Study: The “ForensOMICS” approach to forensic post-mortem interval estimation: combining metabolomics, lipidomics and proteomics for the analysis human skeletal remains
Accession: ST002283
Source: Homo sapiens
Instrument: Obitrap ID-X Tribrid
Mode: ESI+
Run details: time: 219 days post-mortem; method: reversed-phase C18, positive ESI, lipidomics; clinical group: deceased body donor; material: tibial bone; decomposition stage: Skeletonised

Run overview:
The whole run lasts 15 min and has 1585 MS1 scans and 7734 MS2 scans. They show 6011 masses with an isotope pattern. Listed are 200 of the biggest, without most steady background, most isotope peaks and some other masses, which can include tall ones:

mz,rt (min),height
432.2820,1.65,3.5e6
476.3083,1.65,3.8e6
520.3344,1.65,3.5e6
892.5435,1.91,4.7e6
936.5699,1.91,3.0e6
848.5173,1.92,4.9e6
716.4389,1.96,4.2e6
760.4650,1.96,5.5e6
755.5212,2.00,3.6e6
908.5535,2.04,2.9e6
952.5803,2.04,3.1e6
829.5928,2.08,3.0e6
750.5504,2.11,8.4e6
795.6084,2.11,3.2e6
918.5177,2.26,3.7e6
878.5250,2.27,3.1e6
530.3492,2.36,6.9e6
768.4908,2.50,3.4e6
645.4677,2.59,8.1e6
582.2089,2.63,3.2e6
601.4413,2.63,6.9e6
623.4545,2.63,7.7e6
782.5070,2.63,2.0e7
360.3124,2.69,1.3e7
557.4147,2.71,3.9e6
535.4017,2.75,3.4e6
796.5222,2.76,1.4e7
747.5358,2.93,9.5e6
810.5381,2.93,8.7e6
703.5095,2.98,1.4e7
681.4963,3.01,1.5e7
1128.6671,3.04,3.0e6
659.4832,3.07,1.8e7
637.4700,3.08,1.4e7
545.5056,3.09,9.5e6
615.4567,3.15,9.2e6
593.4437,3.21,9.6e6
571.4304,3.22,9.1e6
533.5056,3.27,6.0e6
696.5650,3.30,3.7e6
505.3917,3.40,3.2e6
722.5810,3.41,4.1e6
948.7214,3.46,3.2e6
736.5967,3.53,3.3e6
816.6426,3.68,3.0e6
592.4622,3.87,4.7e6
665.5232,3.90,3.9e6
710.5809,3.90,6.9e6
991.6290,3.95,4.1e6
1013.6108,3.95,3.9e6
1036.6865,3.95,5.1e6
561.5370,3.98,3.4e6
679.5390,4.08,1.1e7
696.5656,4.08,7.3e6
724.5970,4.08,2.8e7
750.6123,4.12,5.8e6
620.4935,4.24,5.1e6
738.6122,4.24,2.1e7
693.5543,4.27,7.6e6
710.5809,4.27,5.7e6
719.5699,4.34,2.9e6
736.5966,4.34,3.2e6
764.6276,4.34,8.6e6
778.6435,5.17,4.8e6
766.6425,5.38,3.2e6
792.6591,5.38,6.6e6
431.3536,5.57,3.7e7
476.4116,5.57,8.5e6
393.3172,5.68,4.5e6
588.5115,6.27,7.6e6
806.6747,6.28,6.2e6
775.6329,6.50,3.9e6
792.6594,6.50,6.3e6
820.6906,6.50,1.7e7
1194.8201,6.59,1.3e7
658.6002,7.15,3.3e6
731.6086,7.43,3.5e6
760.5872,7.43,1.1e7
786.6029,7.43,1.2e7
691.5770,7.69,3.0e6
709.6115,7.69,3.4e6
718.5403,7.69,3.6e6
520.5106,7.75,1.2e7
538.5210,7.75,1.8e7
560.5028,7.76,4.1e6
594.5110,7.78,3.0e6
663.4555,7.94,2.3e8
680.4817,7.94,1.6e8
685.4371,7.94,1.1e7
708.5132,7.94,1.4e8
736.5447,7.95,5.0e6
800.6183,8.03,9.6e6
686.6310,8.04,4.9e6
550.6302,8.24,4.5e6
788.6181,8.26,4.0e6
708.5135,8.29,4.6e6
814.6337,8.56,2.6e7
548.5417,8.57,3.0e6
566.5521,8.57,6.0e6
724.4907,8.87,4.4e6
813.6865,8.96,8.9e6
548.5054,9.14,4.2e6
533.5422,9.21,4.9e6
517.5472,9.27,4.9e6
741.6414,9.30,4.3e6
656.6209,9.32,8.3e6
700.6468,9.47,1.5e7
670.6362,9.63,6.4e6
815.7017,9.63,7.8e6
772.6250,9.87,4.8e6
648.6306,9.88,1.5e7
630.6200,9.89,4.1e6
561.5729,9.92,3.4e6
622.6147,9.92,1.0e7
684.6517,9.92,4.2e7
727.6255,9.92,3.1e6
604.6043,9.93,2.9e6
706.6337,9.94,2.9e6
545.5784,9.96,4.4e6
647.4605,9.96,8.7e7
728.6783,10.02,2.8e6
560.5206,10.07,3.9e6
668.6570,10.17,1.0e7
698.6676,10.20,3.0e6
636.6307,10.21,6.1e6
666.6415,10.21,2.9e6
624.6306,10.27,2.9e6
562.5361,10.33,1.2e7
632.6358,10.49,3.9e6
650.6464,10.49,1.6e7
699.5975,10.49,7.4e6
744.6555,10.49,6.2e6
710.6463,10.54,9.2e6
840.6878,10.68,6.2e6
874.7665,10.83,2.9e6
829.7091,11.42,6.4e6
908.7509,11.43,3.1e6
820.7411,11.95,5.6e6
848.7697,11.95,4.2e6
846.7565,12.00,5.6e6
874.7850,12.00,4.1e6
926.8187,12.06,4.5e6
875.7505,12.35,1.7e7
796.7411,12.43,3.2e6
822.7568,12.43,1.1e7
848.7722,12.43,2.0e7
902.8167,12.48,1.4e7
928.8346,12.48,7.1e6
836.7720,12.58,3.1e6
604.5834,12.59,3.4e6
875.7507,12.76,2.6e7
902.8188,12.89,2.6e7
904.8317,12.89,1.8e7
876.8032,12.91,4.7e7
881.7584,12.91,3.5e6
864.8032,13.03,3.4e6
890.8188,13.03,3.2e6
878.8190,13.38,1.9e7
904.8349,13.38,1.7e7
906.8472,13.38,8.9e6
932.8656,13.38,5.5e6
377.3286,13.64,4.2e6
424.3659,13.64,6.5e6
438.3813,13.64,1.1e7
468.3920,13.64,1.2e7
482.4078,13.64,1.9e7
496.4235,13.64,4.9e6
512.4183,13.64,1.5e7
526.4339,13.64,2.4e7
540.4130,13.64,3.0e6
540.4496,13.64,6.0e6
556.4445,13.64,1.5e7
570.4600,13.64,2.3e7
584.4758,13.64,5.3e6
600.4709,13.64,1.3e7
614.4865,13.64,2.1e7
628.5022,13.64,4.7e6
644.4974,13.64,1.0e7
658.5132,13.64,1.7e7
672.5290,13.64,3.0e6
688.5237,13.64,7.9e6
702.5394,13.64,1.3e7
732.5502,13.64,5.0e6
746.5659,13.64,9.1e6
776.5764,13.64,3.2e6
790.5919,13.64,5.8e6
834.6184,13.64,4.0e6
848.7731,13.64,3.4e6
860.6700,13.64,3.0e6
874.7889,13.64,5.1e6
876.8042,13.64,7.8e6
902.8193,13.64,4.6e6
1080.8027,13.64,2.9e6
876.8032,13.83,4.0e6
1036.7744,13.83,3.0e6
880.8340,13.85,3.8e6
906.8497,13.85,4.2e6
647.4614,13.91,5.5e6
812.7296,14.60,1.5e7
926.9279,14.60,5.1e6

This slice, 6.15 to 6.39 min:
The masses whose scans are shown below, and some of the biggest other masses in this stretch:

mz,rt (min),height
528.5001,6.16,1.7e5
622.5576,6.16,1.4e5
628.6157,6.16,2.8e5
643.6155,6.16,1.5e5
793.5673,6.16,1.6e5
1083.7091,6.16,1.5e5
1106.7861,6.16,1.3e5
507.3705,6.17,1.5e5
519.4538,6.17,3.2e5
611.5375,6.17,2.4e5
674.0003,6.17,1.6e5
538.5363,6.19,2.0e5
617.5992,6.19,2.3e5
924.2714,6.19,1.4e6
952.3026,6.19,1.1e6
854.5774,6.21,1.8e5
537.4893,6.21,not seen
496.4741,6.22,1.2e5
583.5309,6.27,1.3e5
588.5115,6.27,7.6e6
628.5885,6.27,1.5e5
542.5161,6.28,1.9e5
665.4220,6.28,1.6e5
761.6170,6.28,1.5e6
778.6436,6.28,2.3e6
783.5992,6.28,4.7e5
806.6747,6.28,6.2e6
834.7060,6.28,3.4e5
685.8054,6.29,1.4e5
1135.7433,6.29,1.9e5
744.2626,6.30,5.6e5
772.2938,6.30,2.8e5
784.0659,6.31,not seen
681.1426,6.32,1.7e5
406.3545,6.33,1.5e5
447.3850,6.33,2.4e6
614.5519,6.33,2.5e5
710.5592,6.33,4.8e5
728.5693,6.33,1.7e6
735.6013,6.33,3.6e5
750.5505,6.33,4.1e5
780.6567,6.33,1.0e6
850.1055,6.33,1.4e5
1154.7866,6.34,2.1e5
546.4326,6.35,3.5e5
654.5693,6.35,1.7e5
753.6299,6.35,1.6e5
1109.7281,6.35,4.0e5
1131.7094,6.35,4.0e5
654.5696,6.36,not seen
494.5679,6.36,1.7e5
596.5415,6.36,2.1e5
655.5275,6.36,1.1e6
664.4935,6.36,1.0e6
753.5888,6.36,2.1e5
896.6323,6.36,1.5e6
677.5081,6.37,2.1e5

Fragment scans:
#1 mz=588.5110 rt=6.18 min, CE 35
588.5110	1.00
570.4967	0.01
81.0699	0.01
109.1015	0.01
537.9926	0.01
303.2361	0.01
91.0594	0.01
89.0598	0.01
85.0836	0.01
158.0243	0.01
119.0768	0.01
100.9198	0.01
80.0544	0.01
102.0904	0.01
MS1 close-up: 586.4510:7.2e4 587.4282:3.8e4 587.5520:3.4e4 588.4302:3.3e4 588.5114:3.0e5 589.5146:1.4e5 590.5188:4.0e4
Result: Composition C36H66N3O3+; not identified further. A better scan would help confirm this.

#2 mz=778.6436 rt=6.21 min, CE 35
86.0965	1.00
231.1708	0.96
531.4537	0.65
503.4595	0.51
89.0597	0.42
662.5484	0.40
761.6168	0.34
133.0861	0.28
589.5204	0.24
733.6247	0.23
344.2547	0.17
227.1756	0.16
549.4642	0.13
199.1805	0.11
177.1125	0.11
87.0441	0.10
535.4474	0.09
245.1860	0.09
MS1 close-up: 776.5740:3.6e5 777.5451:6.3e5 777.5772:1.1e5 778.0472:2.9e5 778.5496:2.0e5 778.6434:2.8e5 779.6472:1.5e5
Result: Tentative composition C44H84N5O6+. The spectrum may be mixed.
Annotated peaks: 86.0965: C5H12N+; 87.0441: C4H7O2+; 199.1805: C11H23N2O+; 227.1756: C12H23N2O2+; 231.1708: C11H23N2O3+; 245.1860: C12H25N2O3+; 344.2547: C17H34N3O4+; 531.4537: C33H59N2O3+; 535.4474: C32H59N2O4+; 549.4642: C33H61N2O4+; 589.5204: C38H69O4+; 662.5484: C39H72N3O5+; 761.6168: C44H81N4O6+

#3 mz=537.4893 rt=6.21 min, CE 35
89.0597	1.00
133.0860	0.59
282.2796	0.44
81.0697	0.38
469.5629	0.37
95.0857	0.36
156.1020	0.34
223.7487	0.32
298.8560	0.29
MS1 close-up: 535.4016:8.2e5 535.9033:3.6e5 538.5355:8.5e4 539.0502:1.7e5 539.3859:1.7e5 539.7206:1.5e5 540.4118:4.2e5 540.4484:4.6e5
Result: Tentative composition C34H65O4+.
Annotated peaks: 81.0697: C6H9+; 95.0857: C7H11+

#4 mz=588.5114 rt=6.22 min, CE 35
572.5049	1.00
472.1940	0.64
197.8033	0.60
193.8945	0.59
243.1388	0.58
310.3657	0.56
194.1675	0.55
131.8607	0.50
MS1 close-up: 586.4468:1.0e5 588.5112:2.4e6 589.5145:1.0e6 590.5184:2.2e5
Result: Composition C36H66N3O3+; not identified further. A better scan would help confirm this. Some main peaks are unassigned, so the spectrum may be mixed.

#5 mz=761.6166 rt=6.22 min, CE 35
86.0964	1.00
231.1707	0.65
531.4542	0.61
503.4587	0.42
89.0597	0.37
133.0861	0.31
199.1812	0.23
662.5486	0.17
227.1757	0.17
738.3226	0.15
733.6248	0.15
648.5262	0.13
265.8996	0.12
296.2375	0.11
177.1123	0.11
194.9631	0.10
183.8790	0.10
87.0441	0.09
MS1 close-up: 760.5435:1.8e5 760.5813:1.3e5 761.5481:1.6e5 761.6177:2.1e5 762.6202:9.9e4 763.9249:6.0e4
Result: Appears at about the same time as scan 2, and together they fit one molecule, C44H80N4O6, as [M+NH4]+ there and [M+H]+ here. So this ion is probably C44H81N4O6+.
Annotated peaks: 86.0964: C5H12N+; 87.0441: C4H7O2+; 199.1812: C11H23N2O+; 227.1757: C12H23N2O2+; 231.1707: C11H23N2O3+; 296.2375: C21H30N+; 503.4587: C32H59N2O2+; 531.4542: C33H59N2O3+

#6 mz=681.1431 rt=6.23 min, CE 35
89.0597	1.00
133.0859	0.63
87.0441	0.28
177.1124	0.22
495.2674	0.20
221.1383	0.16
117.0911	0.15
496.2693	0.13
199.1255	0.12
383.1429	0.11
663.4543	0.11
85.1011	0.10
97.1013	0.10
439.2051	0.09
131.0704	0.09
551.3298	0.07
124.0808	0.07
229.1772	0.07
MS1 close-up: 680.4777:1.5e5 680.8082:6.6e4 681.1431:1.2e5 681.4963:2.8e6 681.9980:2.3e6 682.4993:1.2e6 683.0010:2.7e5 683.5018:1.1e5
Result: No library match. No formula scored well. Low-mass fragments fit 131.0704 C6H11O3+, 117.0911 C6H13O2+, 97.1013 C7H13+, 89.0597 C4H9O2+, 87.0441 C4H7O2+, 85.1011 C6H13+. Possible markers: 89.0597 (polyethylene glycol unit). The spectrum may be mixed.

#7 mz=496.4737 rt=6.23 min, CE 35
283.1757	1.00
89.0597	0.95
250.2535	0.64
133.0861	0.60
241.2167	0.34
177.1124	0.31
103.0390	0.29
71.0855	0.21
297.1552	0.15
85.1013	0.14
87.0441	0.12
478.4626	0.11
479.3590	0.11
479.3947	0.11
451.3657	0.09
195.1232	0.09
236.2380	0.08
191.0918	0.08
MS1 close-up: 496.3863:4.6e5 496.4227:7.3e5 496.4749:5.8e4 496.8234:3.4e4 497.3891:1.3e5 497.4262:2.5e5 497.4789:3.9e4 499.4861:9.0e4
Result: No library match. No formula scored well. Low-mass fragments fit 103.0390 C4H7O3+, 89.0597 C4H9O2+, 87.0441 C4H7O2+, 85.1013 C6H13+, 71.0855 C5H11+. Possible markers: 89.0597 (polyethylene glycol unit). The spectrum may be mixed.

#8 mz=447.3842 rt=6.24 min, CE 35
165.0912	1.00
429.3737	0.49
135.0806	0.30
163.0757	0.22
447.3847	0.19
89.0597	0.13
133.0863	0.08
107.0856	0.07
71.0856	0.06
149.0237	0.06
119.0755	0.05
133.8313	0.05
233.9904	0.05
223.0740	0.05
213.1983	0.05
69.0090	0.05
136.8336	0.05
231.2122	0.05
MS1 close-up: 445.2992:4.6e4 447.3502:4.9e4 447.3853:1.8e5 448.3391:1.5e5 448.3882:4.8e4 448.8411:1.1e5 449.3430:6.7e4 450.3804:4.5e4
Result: C29H51O3+; most likely C29H50O3 as [M+H]+. No structure assigned. Class: Prenol lipids.
Possible structures for C29H50O3 [M+H]+ (probability): Tocopherylquinone, CC1=C(C)C(=O)C(CCC(C)(O)CCCC(C)CCCC(C)CCCC(C)C)=C(C)C1=O (38%); Cc1c(O)c(C)c2c(c1CO)OC(C)(CCCC(C)CCCC(C)CCCC(C)C)CC2 (17%); CC1=C(C)C2=C(CCC(C)(CCCC(C)CCCC(C)CCCC(C)C)O2)C(C)(O)C1=O (6%); CC1=C(C)C2(O)OC(C)(CCCC(C)CCCC(C)CCCC(C)C)CCC2=C(C)C1=O (5%); CCCCCCCCCCCCCCCCC1(C)CCC2=C(C)C(=O)C(C)=C(C)C2(O)O1 (5%); none of these (29%)
Annotated peaks: 71.0856: C5H11+; 107.0856: C8H11+; 135.0806: C9H11O+; 163.0757: C10H11O2+; 165.0912: C10H13O2+; 429.3737: C29H49O2+; 447.3847: precursor

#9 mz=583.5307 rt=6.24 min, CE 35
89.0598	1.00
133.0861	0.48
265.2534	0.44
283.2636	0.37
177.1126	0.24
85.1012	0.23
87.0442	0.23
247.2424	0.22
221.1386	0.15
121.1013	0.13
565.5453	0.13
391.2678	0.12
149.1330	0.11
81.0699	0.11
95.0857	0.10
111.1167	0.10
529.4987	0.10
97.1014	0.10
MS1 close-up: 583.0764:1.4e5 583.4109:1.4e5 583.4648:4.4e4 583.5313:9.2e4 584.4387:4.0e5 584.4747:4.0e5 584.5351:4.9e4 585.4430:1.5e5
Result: C36H71O5+; most likely C36H70O5 as [M+H]+. No structure assigned. The spectrum may be mixed.
Annotated peaks: 81.0699: C6H9+; 85.1012: C6H13+; 87.0442: C4H7O2+; 95.0857: C7H11+; 97.1014: C7H13+; 111.1167: C8H15+; 121.1013: C9H13+; 149.1330: C11H17+; 247.2424: C18H31+; 265.2534: C18H33O+; 283.2636: C18H35O2+; 529.4987: C36H65O2+

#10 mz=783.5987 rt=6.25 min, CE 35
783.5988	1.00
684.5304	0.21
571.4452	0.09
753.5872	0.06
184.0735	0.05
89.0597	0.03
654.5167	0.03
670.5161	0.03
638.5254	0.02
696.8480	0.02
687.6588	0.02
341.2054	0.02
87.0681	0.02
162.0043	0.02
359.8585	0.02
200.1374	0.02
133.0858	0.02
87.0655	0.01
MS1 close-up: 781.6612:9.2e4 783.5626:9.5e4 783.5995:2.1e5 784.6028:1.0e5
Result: Comes out with scan 2, and together they fit one molecule, C44H80N4O6, as [M+NH4]+ there and [M+Na]+ here. So this ion is probably C44H80N4NaO6+.
Annotated peaks: 162.0043: C4H4NO6+; 200.1374: C7H19N3NaO2+; 341.2054: C15H30N2NaO5+; 654.5167: C38H69N3NaO4+; 753.5872: C43H78N4NaO5+; 783.5988: precursor

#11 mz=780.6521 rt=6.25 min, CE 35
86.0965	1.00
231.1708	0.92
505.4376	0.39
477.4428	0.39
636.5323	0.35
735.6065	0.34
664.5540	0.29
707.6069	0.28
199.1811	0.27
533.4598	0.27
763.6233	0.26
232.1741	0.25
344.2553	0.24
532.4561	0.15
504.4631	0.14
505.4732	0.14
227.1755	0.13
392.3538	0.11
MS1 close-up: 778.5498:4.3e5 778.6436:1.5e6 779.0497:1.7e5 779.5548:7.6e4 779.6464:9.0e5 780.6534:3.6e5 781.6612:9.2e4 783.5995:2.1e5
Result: Tentative composition C44H84N5O6+. What was isolated is the M+2 isotope of that ion.

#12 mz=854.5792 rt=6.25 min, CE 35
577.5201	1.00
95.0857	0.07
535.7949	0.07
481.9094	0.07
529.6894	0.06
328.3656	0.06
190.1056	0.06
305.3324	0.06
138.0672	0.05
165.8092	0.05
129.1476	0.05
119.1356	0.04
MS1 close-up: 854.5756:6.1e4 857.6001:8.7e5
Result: [M+NH4]+ of PI 34:1, C43H81O13P (rule-based lipid annotation). Only the total of carbons and double bonds is known.
Annotated peaks: 95.0857: C7H11+; 577.5201: C37H69O4+

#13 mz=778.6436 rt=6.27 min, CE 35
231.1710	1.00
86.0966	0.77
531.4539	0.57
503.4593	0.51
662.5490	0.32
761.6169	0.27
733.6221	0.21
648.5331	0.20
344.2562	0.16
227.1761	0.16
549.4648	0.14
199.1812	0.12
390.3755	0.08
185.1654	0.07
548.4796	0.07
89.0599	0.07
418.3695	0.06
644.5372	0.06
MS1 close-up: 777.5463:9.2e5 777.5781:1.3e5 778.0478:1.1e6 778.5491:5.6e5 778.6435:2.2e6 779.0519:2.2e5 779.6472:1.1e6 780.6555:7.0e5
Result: Tentative composition C44H84N5O6+.
Annotated peaks: 86.0966: C5H12N+; 185.1654: C10H21N2O+; 199.1812: C11H23N2O+; 227.1761: C12H23N2O2+; 231.1710: C11H23N2O3+; 418.3695: C27H48NO2+; 503.4593: C32H59N2O2+; 531.4539: C33H59N2O3+; 548.4796: C33H62N3O3+; 549.4648: C33H61N2O4+; 644.5372: C39H70N3O4+; 733.6221: C43H81N4O5+; 761.6169: C44H81N4O6+

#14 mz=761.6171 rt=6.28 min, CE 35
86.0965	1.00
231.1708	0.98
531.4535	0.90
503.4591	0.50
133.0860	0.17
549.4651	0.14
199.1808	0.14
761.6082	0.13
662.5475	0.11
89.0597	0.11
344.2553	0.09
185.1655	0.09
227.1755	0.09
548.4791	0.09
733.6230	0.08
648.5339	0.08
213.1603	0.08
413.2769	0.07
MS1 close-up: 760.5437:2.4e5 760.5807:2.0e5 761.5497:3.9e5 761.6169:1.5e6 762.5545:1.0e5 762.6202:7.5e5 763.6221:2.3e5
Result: Appears at about the same time as scan 2, and together they fit one molecule, C44H80N4O6, as [M+NH4]+ there and [M+H]+ here. The ion is then C44H81N4O6+.
Annotated peaks: 86.0965: C5H12N+; 185.1655: C10H21N2O+; 199.1808: C11H23N2O+; 213.1603: C11H21N2O2+; 227.1755: C12H23N2O2+; 231.1708: C11H23N2O3+; 344.2553: C17H34N3O4+; 413.2769: C20H37N4O5+; 503.4591: C32H59N2O2+; 531.4535: C33H59N2O3+; 548.4791: C33H62N3O3+; 549.4651: C33H61N2O4+; 662.5475: C39H72N3O5+; 733.6230: C43H81N4O5+; 761.6082: precursor

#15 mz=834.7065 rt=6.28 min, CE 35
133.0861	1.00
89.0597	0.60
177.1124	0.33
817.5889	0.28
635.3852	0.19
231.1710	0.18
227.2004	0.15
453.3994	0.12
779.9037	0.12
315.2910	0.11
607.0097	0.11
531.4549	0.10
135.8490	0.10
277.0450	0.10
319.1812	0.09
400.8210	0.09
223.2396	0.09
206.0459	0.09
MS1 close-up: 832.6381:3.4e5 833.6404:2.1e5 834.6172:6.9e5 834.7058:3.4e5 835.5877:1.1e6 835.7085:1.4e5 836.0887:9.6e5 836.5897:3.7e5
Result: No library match. No formula scored well. Low-mass fragments fit 89.0597 C4H9O2+. Possible markers: 89.0597 (polyethylene glycol unit). The spectrum may be mixed.

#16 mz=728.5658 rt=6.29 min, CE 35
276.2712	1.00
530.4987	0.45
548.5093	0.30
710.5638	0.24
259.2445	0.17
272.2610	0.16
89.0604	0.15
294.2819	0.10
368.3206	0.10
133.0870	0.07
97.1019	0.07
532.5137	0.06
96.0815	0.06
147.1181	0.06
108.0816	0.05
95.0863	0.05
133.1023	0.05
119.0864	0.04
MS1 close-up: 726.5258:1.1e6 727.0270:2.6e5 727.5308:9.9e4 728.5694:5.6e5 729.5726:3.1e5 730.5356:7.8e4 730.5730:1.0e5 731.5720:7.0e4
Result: Composition C41H78NO9+; not identified further.

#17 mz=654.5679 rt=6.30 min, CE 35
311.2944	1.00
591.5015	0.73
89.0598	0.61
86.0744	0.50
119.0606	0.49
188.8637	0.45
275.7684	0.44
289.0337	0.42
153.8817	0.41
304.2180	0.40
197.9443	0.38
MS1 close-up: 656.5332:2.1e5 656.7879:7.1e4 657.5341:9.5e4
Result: Tentative composition C39H76NO6+. A better scan would help confirm this.

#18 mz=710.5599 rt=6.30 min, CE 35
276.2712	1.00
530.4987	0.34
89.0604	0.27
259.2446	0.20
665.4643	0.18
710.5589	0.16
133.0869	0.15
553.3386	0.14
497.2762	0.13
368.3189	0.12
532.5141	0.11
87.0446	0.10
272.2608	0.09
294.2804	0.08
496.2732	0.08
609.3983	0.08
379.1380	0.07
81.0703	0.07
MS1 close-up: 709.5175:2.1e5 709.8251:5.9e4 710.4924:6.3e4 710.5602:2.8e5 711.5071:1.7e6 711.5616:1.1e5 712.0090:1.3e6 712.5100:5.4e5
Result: Appears at about the same time as scan 16, and together they fit one molecule, C41H77NO9, as [M+H]+ there and [M+H-H2O]+ here. That would make the ion C41H76NO8+.

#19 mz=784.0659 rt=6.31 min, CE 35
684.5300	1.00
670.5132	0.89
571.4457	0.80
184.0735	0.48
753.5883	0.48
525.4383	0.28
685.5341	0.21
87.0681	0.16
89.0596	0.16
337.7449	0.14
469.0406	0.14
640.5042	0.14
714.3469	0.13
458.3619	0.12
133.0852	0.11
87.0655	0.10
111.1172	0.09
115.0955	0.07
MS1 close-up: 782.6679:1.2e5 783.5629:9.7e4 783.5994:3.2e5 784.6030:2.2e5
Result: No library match. No formula scored well. Low-mass fragments fit 111.1172 C8H15+, 89.0596 C4H9O2+. Possible markers: 89.0596 (polyethylene glycol unit).

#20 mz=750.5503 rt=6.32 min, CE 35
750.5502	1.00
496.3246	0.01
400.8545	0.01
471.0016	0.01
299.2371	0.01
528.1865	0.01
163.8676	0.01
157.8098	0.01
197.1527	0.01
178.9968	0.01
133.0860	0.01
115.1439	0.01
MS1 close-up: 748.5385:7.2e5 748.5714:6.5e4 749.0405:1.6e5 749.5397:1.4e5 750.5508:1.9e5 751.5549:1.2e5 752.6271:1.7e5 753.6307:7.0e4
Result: Appears at about the same time as scan 16, and together they fit one molecule, C41H77NO9, as [M+H]+ there and [M+Na]+ here. The ion is then C41H77NNaO9+.

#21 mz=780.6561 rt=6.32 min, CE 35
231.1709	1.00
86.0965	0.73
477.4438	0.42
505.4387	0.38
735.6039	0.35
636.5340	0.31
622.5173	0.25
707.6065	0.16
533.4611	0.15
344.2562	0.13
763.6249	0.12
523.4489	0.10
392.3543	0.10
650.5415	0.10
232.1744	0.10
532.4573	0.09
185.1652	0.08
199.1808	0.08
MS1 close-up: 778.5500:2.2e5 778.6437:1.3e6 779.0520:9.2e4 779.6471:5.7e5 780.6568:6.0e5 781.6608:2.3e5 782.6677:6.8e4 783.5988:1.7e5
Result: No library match. No formula scored well. Low-mass fragments fit 86.0965 C5H12N+. Possible markers: 86.0965 (leucine or isoleucine immonium).

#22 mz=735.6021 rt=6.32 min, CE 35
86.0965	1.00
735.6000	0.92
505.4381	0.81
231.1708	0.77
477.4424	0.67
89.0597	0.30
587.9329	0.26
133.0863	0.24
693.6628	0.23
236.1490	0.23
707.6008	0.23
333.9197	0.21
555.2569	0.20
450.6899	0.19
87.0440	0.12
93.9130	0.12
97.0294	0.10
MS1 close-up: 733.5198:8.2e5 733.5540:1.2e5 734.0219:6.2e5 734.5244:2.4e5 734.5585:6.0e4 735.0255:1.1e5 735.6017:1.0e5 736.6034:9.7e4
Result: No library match. No formula scored well. Low-mass fragments fit 89.0597 C4H9O2+, 87.0440 C4H7O2+, 86.0965 C5H12N+. Possible markers: 89.0597 (polyethylene glycol unit), 86.0965 (leucine or isoleucine immonium). The spectrum may be mixed.

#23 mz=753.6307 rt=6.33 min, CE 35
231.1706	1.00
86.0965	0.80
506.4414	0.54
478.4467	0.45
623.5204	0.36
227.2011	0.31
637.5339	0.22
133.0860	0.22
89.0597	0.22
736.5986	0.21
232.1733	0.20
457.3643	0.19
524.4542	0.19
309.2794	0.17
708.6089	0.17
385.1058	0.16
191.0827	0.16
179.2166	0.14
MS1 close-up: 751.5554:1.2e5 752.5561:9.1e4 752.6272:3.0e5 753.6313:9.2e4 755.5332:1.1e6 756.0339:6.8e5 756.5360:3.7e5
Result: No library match. No formula scored well. Mass differences fit CH3NO to 708.6089. Low-mass fragments fit 89.0597 C4H9O2+, 86.0965 C5H12N+. Possible markers: 89.0597 (polyethylene glycol unit), 86.0965 (leucine or isoleucine immonium).

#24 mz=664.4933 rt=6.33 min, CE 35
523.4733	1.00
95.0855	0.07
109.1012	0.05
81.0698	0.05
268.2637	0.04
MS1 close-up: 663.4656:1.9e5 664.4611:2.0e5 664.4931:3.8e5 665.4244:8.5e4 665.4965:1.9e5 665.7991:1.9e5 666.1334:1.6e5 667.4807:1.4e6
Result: Lipid: PE 30:0 (C35H70NO8P, [M+H]+).
Annotated peaks: 81.0698: C6H9+; 95.0855: C7H11+; 109.1012: C8H13+; 268.2637: C17H34NO+; 523.4733: C33H63O4+

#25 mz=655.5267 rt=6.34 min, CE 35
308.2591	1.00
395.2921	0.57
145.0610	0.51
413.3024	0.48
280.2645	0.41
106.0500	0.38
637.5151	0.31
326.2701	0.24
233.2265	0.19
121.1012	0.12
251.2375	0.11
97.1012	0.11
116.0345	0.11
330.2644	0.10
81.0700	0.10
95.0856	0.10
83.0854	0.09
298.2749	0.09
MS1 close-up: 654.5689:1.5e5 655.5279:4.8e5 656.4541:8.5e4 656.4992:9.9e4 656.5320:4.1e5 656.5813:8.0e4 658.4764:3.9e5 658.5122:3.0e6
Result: C37H71N2O7+; most likely C37H70N2O7 as [M+H]+. No structure assigned.
Possible structures for C37H70N2O7 [M+H]+ (probability): CC(C)CCCCCCCCCCCC(=O)OC(CCCCCCCCCCCC(C)C)CC(=O)NCC(=O)NC(CO)C(=O)O (45%); NAGlySer 15:0/17:0, CCCCCCCCCCCCCCC(=O)OC(CCCCCCCC)CCCCCCCC(=O)NCC(=O)NC(CO)C(=O)O (7%); none of these (48%)
Annotated peaks: 81.0700: C6H9+; 83.0854: C6H11+; 95.0856: C7H11+; 97.1012: C7H13+; 106.0500: C3H8NO3+; 116.0345: C4H6NO3+; 121.1012: C9H13+; 145.0610: C5H9N2O3+; 233.2265: C17H29+; 251.2375: C17H31O+; 280.2645: C18H34NO+; 298.2749: C18H36NO2+; 308.2591: C19H34NO2+; 326.2701: C19H36NO3+; 330.2644: C18H36NO4+; 395.2921: C22H39N2O4+; 413.3024: C22H41N2O5+; 637.5151: C37H69N2O6+

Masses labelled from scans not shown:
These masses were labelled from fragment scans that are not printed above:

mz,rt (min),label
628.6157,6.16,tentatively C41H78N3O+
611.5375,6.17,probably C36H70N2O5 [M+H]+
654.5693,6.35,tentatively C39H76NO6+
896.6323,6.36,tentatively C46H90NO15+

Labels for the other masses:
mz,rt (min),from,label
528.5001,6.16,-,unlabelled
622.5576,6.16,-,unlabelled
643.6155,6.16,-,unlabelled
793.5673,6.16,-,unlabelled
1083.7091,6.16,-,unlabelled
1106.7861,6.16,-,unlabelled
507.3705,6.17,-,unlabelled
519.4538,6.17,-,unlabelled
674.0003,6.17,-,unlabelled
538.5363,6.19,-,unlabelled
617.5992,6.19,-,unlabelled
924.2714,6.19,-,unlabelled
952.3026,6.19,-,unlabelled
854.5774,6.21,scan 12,"PI 34:1, C43H81O13P [M+NH4]+"
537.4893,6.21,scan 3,"tentatively C34H65O4+ (not in the survey scan, so doubtful)"
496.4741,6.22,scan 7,unlabelled
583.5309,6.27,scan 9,probably C36H70O5 [M+H]+ (the spectrum may be mixed)
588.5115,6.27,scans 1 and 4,probably C36H66N3O3+
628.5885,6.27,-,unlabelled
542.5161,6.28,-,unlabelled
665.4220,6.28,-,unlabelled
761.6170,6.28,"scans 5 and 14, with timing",probably [M+H]+ of the molecule that gives 778.6436 (tentatively C44H80N4O6)
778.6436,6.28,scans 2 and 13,"tentatively C44H84N5O6+ (the spectrum may be mixed), which with 761.6170 and 783.5992 fits [M+NH4]+ of C44H80N4O6"
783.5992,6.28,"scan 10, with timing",probably [M+Na]+ of the molecule that gives 778.6436 (tentatively C44H80N4O6)
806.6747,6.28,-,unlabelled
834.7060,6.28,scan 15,unlabelled
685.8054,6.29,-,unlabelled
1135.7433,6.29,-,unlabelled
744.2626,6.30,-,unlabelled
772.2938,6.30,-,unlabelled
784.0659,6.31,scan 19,unlabelled
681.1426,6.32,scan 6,unlabelled
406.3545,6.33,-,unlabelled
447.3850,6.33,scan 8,probably C29H50O3 [M+H]+
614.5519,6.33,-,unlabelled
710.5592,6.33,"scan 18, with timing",probably [M+H-H2O]+ of the molecule that gives 728.5693 (C41H77NO9)
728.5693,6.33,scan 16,"probably C41H78NO9+, which with 750.5505 and 710.5592 fits [M+H]+ of C41H77NO9"
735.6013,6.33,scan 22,unlabelled
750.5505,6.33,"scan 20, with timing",probably [M+Na]+ of the molecule that gives 728.5693 (C41H77NO9)
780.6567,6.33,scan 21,unlabelled
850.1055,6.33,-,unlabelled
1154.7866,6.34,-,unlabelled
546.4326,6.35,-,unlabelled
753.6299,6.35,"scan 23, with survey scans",probably an isotope peak of 752.6275
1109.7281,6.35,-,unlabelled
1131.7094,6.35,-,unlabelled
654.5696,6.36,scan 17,"tentatively C39H76NO6+ (not in the survey scan, so doubtful)"
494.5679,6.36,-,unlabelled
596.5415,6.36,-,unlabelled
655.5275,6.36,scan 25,probably C37H70N2O7 [M+H]+
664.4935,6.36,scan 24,"PE 30:0, C35H70NO8P [M+H]+"
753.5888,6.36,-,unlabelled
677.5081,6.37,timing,probably [M+Na]+ of the molecule that gives 655.5275 (C37H70N2O7)

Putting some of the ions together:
- At 6.28 min, 3 masses probably come from one molecule, C44H80N4O6: 778.6436 [M+NH4]+, 761.6170 [M+H]+ and 783.5992 [M+Na]+.
- At 6.33 min, 3 masses probably come from one molecule, C41H77NO9: 728.5693 [M+H]+, 750.5505 [M+Na]+ and 710.5592 [M+H-H2O]+.
- At 6.36 min, 2 masses probably come from one molecule, C37H70N2O7: 655.5275 [M+H]+ and 677.5081 [M+Na]+.